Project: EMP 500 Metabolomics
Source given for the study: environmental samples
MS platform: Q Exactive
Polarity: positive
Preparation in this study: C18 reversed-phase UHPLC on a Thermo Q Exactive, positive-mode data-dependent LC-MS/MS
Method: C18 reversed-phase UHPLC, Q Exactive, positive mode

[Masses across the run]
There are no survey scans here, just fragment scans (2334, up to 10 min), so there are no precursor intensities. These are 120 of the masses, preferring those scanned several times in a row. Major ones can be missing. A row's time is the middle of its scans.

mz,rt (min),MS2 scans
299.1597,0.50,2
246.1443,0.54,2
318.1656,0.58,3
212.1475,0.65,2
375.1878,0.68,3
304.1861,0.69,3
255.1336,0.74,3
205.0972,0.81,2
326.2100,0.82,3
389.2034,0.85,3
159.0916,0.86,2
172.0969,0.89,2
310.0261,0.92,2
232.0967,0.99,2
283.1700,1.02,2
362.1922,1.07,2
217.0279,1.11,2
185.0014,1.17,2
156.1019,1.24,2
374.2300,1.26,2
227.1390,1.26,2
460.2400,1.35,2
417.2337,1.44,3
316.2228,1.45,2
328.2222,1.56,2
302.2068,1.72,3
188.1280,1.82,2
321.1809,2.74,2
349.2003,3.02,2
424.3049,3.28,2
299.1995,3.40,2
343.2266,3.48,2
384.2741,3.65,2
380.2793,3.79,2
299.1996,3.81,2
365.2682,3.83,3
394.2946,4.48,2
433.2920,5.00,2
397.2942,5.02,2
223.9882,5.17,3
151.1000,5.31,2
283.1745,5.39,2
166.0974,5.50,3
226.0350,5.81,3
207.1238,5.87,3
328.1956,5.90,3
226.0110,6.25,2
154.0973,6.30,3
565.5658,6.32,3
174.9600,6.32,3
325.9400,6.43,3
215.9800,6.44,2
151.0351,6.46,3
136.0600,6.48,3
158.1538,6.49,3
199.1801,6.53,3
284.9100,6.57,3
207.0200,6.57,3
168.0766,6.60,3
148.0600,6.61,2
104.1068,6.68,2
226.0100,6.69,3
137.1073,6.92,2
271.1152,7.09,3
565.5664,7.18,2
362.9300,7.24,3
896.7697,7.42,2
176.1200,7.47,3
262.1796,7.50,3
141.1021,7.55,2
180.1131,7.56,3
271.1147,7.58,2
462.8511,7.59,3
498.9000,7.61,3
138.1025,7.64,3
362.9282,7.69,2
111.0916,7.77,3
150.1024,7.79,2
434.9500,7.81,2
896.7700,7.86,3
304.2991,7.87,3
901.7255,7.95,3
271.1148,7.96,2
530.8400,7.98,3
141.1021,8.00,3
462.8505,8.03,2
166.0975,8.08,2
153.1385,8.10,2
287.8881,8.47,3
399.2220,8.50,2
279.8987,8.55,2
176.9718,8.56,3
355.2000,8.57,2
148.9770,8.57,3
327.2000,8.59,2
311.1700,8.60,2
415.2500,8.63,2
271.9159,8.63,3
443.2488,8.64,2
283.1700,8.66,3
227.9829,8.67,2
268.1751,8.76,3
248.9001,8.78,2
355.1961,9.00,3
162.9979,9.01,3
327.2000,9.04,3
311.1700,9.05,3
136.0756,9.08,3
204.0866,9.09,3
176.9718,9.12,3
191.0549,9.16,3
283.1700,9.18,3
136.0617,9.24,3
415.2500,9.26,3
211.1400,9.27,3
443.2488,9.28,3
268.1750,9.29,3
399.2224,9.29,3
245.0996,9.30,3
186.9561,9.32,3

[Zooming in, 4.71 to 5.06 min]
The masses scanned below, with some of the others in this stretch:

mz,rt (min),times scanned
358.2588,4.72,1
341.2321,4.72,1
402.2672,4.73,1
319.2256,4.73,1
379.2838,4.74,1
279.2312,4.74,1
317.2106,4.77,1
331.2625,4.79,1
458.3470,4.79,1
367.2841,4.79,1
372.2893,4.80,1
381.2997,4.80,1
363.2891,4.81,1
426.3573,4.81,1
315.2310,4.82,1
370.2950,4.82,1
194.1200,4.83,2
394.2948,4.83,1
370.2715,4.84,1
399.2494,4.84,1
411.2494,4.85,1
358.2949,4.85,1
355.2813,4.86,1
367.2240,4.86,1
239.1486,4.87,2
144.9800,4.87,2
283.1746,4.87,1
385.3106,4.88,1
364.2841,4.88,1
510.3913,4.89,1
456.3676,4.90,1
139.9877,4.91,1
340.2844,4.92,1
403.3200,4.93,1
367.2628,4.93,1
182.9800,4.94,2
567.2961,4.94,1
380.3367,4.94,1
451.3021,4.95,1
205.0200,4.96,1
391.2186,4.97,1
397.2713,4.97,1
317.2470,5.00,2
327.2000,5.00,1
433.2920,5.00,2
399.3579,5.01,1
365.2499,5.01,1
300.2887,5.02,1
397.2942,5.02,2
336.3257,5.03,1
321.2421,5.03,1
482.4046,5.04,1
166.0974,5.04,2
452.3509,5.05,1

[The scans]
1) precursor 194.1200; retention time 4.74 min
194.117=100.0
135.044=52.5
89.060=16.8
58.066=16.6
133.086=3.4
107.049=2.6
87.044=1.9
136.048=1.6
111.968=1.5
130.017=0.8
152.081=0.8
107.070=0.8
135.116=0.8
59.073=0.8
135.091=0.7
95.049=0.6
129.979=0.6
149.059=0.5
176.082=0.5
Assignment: Ion C11H16NO2+, likely [M+H]+ of C11H15NO2; structure open.
Fragment ions: 58.066 = C3H8N+ loss of C8H8O2 | 107.049 = C7H7O+ loss of C4H9NO | 135.044 = C8H7O2+ loss of C3H9N | 194.117 = C11H16NO2+ precursor
Chance of each structure for C11H15NO2 [M+H]+: Butyl 4-aminobenzoate, CCCCOC(=O)c1ccc(N)cc1 (20%) | pentyl pyridine-4-carboxylate, CCCCCOC(=O)c1ccncc1 (4%) | not listed (76%)

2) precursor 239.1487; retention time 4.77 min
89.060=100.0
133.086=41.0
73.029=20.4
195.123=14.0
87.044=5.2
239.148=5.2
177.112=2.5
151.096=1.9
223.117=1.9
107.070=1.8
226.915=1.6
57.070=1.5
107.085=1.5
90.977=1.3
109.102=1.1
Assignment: [M+H]+ of C10H22O6, probably pentaethylene glycol, OCCOCCOCCOCCOCCO. Class: Organooxygen compounds.
Fragment ions: 73.029 = C3H5O2+ | 87.044 = C4H7O2+ | 89.060 = C4H9O2+ (*CCOCCO) | 133.086 = C6H13O3+ (*CCOCCOCCO) | 195.123 = C8H19O5+ loss of C2H4O | 239.148 = C10H23O6+ precursor
Chance of each structure for C10H22O6 [M+H]+: pentaethylene glycol, OCCOCCOCCOCCOCCO (88%) | not listed (12%)

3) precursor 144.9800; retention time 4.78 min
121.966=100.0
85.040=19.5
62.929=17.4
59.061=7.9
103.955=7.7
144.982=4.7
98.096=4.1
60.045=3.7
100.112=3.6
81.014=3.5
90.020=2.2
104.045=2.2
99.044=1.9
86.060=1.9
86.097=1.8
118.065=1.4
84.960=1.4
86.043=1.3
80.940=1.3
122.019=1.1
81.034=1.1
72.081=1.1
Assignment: No confident formula. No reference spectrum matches.

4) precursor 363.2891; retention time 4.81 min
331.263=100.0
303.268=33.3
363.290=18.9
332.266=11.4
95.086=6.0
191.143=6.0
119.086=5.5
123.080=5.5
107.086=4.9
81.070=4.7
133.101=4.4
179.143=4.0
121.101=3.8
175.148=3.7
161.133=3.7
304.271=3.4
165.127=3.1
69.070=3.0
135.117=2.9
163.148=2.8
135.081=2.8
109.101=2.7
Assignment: Ion C23H39O3+, likely [M+H]+ of C23H38O3; structure open.
Fragment ions: 81.070 = C6H9+ | 95.086 = C7H11+ | 107.086 = C8H11+ | 119.086 = C9H11+ | 123.080 = C8H11O+ | 133.101 = C10H13+ | 191.143 = C13H19O+ loss of C10H20O2 | 303.268 = C21H35O+ loss of C2H4O2 | 331.263 = C22H35O2+ loss of CH4O | 363.290 = C23H39O3+ precursor

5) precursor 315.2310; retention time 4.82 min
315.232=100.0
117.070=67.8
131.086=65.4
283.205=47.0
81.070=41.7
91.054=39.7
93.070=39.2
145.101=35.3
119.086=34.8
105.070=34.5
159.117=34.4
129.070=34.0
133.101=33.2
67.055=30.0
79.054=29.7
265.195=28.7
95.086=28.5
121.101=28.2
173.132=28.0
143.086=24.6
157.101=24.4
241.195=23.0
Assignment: Tentatively the lipid FA 20:5;O methyl ester (C21H32O3, [M+H-H2O]+).
Fragment ions: 67.055 = C5H7+ | 79.054 = C6H7+ | 81.070 = C6H9+ | 91.054 = C7H7+ | 93.070 = C7H9+ | 95.086 = C7H11+ | 105.070 = C8H9+ | 117.070 = C9H9+ loss of C12H22O2 | 119.086 = C9H11+ loss of C12H20O2 | 121.101 = C9H13+ loss of C12H18O2 | 129.070 = C10H9+ loss of C11H22O2 | 131.086 = C10H11+ loss of C11H20O2 | 133.101 = C10H13+ loss of C11H18O2 | 143.086 = C11H11+ loss of C10H20O2 | 145.101 = C11H13+ loss of C10H18O2 | 157.101 = C12H13+ loss of C9H18O2 | 159.117 = C12H15+ loss of C9H16O2 | 173.132 = C13H17+ loss of C8H14O2 | 241.195 = C18H25+ loss of C3H6O2 | 265.195 = C20H25+ | 283.205 = C20H27O+ loss of CH4O | 315.232 = C21H31O2+ precursor

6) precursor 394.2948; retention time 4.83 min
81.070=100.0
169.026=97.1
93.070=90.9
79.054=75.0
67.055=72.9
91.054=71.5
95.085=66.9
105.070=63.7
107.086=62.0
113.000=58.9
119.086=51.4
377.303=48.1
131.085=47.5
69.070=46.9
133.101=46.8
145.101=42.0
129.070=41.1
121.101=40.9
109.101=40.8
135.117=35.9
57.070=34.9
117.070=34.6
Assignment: Low-mass fragments fit 145.101 C11H13+, 135.117 C10H15+, 133.101 C10H13+, 131.085 C10H11+, 129.070 C10H9+, 121.101 C9H13+, 119.086 C9H11+, 117.070 C9H9+, 109.101 C8H13+, 107.086 C8H11+, 105.070 C8H9+, 95.085 C7H11+, 93.070 C7H9+, 91.054 C7H7+, 81.070 C6H9+, 79.054 C6H7+, 69.070 C5H9+, 67.055 C5H7+, 57.070 C4H9+. Commonly read as 91.054 (benzyl or tropylium), though other structures fit. No confident formula. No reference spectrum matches.

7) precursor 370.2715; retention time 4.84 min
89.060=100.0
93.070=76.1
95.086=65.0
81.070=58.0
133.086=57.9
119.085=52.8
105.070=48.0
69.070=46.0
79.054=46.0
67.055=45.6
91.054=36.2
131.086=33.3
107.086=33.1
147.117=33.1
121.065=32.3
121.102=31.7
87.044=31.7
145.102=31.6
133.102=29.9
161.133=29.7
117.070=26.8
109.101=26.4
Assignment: Low-mass fragments fit 161.133 C12H17+, 147.117 C11H15+, 145.102 C11H13+, 133.102 C10H13+, 133.086 C6H13O3+, 131.086 C10H11+, 121.102 C9H13+, 121.065 C8H9O+, 119.085 C9H11+, 117.070 C9H9+, 109.101 C8H13+, 107.086 C8H11+, 105.070 C8H9+, 95.086 C7H11+, 93.070 C7H9+, 91.054 C7H7+, 89.060 C4H9O2+, 87.044 C4H7O2+, 81.070 C6H9+, 79.054 C6H7+, 69.070 C5H9+, 67.055 C5H7+. Commonly read as 133.086 (polyethylene glycol unit), 91.054 (benzyl or tropylium), 89.060 (polyethylene glycol unit), though other structures fit. No confident formula. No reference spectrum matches.

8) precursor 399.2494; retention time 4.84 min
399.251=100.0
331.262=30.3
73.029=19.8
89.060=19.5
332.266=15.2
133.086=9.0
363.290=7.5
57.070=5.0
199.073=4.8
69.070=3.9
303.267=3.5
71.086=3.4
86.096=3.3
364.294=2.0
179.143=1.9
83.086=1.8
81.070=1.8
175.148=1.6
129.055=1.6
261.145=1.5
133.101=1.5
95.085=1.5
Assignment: Low-mass fragments fit 133.101 C10H13+, 133.086 C6H13O3+, 129.055 C6H9O3+, 95.085 C7H11+, 89.060 C4H9O2+, 86.096 C5H12N+, 83.086 C6H11+, 81.070 C6H9+, 73.029 C3H5O2+, 71.086 C5H11+, 69.070 C5H9+, 57.070 C4H9+. Commonly read as 133.086 (polyethylene glycol unit), 89.060 (polyethylene glycol unit), though other structures fit. No confident formula. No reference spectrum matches.

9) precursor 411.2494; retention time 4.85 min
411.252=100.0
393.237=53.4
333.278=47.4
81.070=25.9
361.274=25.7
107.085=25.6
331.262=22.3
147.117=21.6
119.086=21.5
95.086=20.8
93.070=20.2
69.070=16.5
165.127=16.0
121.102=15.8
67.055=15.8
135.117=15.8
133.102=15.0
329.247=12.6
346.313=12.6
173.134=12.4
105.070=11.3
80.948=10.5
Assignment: Best ion formula, uncertain: C24H36NaO4+. This scan alone may not settle the call.
Fragment ions: 67.055 = C5H7+ | 69.070 = C5H9+ | 81.070 = C6H9+ | 93.070 = C7H9+ | 95.086 = C7H11+ | 105.070 = C8H9+ | 107.085 = C8H11+ | 119.086 = C9H11+ | 121.102 = C9H13+ | 133.102 = C10H13+ | 135.117 = C10H15+ | 147.117 = C11H15+ | 165.127 = C11H17O+ | 411.252 = C24H36NaO4+ precursor

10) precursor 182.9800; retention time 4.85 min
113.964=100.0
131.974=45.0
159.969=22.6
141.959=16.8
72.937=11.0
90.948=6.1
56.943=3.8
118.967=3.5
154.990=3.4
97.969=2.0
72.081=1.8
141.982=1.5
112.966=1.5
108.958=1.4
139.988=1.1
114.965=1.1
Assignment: Reads as inorganic or metal-containing ion.

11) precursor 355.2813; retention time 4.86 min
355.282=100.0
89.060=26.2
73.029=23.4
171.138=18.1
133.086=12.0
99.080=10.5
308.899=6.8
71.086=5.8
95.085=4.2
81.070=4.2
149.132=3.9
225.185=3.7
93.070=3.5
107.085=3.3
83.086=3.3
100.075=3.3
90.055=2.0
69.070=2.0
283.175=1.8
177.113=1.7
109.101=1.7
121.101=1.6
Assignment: Best ion formula, uncertain: C19H40NaO4+. This scan alone may not settle the call.
Fragment ions: 69.070 = C5H9+ | 71.086 = C5H11+ | 73.029 = C3H5O2+ | 81.070 = C6H9+ | 83.086 = C6H11+ | 93.070 = C7H9+ | 95.085 = C7H11+ | 99.080 = C6H11O+ | 107.085 = C8H11+ | 109.101 = C8H13+ | 121.101 = C9H13+ | 149.132 = C11H17+ | 171.138 = C10H19O2+ | 355.282 = C19H40NaO4+ precursor

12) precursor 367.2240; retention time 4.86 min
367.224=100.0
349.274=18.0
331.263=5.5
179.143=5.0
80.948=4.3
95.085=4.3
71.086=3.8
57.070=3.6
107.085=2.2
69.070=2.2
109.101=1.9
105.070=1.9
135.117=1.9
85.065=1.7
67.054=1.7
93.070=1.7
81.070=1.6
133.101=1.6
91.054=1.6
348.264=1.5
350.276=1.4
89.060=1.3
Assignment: Best ion formula, uncertain: C17H36O6P+. This spectrum alone may not be enough to confirm it.

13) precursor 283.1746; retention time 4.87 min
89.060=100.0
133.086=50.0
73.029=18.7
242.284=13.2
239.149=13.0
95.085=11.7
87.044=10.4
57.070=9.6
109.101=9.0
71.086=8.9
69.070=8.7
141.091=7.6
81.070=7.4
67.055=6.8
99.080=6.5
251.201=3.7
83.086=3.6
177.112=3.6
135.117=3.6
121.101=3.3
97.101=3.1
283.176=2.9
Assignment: [M+H]+ of C12H26O7, probably Hexaethylene glycol, OCCOCCOCCOCCOCCOCCO. Class: Organooxygen compounds.
Fragment ions: 57.070 = C4H9+ | 67.055 = C5H7+ | 69.070 = C5H9+ | 71.086 = C5H11+ | 73.029 = C3H5O2+ | 81.070 = C6H9+ | 87.044 = C4H7O2+ | 89.060 = C4H9O2+ (*CCOCCO) | 95.085 = C7H11+ | 99.080 = C6H11O+ | 109.101 = C8H13+ | 133.086 = C6H13O3+ (*CCOCCOCCO) | 141.091 = C8H13O2+ | 239.149 = C10H23O6+ loss of C2H4O | 283.176 = C12H27O7+ precursor
Chance of each structure for C12H26O7 [M+H]+: Hexaethylene glycol, OCCOCCOCCOCCOCCOCCO (86%) | not listed (14%)

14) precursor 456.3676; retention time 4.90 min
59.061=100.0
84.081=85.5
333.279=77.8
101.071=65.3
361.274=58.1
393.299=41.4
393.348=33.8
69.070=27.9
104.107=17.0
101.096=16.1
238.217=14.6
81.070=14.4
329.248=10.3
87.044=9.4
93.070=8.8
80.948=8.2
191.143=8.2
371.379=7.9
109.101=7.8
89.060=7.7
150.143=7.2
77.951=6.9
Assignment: Best ion formula, uncertain: C26H50NO5+. Another ion of the same compound would help confirm this.

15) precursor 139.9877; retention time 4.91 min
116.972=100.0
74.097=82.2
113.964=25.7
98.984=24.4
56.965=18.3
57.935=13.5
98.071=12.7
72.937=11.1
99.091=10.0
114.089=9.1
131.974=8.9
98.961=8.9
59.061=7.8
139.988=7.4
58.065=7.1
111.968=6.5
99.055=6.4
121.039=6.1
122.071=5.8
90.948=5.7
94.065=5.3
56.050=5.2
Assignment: Reads as inorganic or metal-containing ion. This scan alone may not settle the call.

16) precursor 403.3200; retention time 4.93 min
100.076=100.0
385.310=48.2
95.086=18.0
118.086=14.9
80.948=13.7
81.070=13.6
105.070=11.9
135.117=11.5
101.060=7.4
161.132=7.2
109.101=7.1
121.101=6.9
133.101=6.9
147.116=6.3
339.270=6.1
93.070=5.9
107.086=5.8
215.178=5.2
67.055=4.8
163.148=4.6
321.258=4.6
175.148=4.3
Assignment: The ion is C26H43O3+.

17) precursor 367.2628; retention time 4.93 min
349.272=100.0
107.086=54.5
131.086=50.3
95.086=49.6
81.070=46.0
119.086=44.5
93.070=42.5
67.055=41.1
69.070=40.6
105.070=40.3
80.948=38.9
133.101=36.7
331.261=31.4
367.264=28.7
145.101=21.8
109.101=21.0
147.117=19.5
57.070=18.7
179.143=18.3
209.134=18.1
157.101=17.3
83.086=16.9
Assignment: The ion is C25H35O2+. Another ion of the same compound would help confirm this.
Fragment ions: 57.070 = C4H9+ | 67.055 = C5H7+ | 69.070 = C5H9+ | 81.070 = C6H9+ | 83.086 = C6H11+ | 93.070 = C7H9+ | 95.086 = C7H11+ | 105.070 = C8H9+ | 107.086 = C8H11+ | 109.101 = C8H13+ | 119.086 = C9H11+ | 131.086 = C10H11+ | 133.101 = C10H13+ | 145.101 = C11H13+ | 147.117 = C11H15+ | 157.101 = C12H13+ | 179.143 = C12H19O+ loss of C13H16O | 209.134 = C16H17+ loss of C9H18O2 | 367.264 = C25H35O2+ precursor

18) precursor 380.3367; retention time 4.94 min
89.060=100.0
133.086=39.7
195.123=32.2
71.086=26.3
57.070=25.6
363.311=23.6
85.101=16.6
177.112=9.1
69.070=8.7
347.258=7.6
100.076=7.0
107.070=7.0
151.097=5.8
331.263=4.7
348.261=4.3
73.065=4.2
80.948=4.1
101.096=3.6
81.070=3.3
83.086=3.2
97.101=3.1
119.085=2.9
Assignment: Likely 3,6,9,12-Tetraoxatetracosan-1-ol, CCCCCCCCCCCCOCCOCCOCCOCCO or a close isomer (C20H42O5, [M+NH4]+). Class: Organooxygen compounds.
Fragment ions: 57.070 = C4H9+ | 69.070 = C5H9+ | 71.086 = C5H11+ | 73.065 = C4H9O+ | 85.101 = C6H13+ | 107.070 = C4H11O3+ | 151.097 = C6H15O4+ | 195.123 = C8H19O5+ loss of C12H27N | 363.311 = C20H43O5+ loss of NH3

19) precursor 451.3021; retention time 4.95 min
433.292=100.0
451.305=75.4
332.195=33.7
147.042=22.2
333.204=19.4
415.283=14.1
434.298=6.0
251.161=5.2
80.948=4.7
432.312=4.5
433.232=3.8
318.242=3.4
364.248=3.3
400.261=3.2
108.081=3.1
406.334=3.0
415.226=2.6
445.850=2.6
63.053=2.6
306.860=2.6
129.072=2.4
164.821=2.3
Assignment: Ion C24H44NaO6+, likely [M+Na]+ of C24H44O6; structure open.
Fragment ions: 147.042 = C7H8NaO2+ | 251.161 = C13H24NaO3+ | 333.204 = C18H30NaO4+ loss of C6H14O2 | 433.292 = C24H42NaO5+ loss of H2O | 451.305 = C24H44NaO6+ precursor

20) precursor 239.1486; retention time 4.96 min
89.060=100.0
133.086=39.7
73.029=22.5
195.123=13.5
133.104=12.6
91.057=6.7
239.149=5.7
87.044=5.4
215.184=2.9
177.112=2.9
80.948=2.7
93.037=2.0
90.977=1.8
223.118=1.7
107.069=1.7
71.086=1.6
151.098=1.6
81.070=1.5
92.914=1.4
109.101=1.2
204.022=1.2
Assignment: [M+H]+ of C10H22O6, probably pentaethylene glycol, OCCOCCOCCOCCOCCO. Class: Organooxygen compounds.
Fragment ions: 73.029 = C3H5O2+ | 87.044 = C4H7O2+ | 89.060 = C4H9O2+ (*CCOCCO) | 133.086 = C6H13O3+ (*CCOCCOCCO) | 195.123 = C8H19O5+ loss of C2H4O | 239.149 = C10H23O6+ precursor
Chance of each structure for C10H22O6 [M+H]+: pentaethylene glycol, OCCOCCOCCOCCOCCO (87%) | not listed (13%)

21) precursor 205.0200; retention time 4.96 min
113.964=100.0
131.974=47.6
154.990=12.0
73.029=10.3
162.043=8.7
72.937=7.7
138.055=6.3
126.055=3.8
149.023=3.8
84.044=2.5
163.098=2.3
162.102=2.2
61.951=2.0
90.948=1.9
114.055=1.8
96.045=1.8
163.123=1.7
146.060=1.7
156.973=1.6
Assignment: Reads as inorganic or metal-containing ion.

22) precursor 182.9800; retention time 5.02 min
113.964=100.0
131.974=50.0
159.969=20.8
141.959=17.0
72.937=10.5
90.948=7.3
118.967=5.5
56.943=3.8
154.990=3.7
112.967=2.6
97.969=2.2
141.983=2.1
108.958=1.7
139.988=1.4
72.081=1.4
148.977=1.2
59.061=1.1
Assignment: Reads as inorganic or metal-containing ion.

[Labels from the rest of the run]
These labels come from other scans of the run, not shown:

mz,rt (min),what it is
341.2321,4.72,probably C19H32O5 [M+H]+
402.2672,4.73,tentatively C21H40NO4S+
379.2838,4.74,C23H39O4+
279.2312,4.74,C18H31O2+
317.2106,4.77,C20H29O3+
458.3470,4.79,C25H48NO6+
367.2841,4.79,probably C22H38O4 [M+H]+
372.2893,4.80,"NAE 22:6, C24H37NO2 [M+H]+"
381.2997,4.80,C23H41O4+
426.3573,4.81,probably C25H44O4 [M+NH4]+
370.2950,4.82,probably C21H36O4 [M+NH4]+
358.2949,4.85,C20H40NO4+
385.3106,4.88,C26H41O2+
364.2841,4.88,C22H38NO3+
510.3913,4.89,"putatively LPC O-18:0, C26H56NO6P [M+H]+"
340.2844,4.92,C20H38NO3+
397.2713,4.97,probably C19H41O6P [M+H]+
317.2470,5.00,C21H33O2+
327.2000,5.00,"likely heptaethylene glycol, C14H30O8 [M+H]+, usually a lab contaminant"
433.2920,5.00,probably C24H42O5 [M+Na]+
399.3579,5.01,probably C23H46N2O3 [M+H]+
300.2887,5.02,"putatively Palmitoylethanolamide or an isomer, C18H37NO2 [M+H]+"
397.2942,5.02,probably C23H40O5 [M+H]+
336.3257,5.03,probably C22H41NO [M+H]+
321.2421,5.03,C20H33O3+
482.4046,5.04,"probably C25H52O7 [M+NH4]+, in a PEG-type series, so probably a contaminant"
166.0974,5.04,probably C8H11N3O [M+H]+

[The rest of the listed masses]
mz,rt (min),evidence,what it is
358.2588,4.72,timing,probably [M+NH4]+ of the molecule that gives 341.2321 (C19H32O5)
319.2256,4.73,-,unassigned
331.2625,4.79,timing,probably [M+H-2H2O]+ of the molecule that gives 367.2841 (C22H38O4)
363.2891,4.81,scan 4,probably C23H38O3 [M+H]+
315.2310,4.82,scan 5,"tentatively FA 20:5;O methyl ester, C21H32O3 [M+H-H2O]+"
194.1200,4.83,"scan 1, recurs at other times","probably C11H15NO2 [M+H]+ (perhaps background, or a peak's tail)"
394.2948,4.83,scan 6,unassigned
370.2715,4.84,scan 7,unassigned
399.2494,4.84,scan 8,unassigned
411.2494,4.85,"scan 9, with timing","tentatively C24H36NaO4+, though it may just be [M+2Na-H]+ of the molecule that gives 367.2841 (C22H38O4)"
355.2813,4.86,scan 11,tentatively C19H40NaO4+
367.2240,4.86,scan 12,tentatively C17H36O6P+
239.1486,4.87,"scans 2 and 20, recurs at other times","likely pentaethylene glycol, C10H22O6 [M+H]+, usually a lab contaminant (perhaps background, or a peak's tail)"
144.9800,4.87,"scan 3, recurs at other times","unassigned (perhaps background, or a peak's tail)"
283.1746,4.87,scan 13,"likely Hexaethylene glycol, C12H26O7 [M+H]+, usually a lab contaminant"
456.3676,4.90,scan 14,tentatively C26H50NO5+
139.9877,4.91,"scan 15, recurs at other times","probably an inorganic or metal-containing ion (perhaps background, or a peak's tail)"
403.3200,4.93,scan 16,probably C26H43O3+
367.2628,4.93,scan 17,probably C25H35O2+
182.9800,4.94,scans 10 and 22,probably an inorganic or metal-containing ion
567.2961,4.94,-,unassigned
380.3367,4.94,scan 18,"likely 3,6,9,12-Tetraoxatetracosan-1-ol or an isomer, C20H42O5 [M+NH4]+, usually a lab contaminant"
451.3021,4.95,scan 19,probably C24H44O6 [M+Na]+
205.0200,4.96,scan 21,probably an inorganic or metal-containing ion
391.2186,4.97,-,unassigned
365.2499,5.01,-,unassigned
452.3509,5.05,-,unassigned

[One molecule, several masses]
- At 4.72 min, 2 masses probably come from one molecule, C19H32O5: 341.2321 [M+H]+ and 358.2588 [M+NH4]+.
- At 4.79 min, 2 masses probably come from one molecule, C22H38O4: 367.2841 [M+H]+ and 331.2625 [M+H-2H2O]+.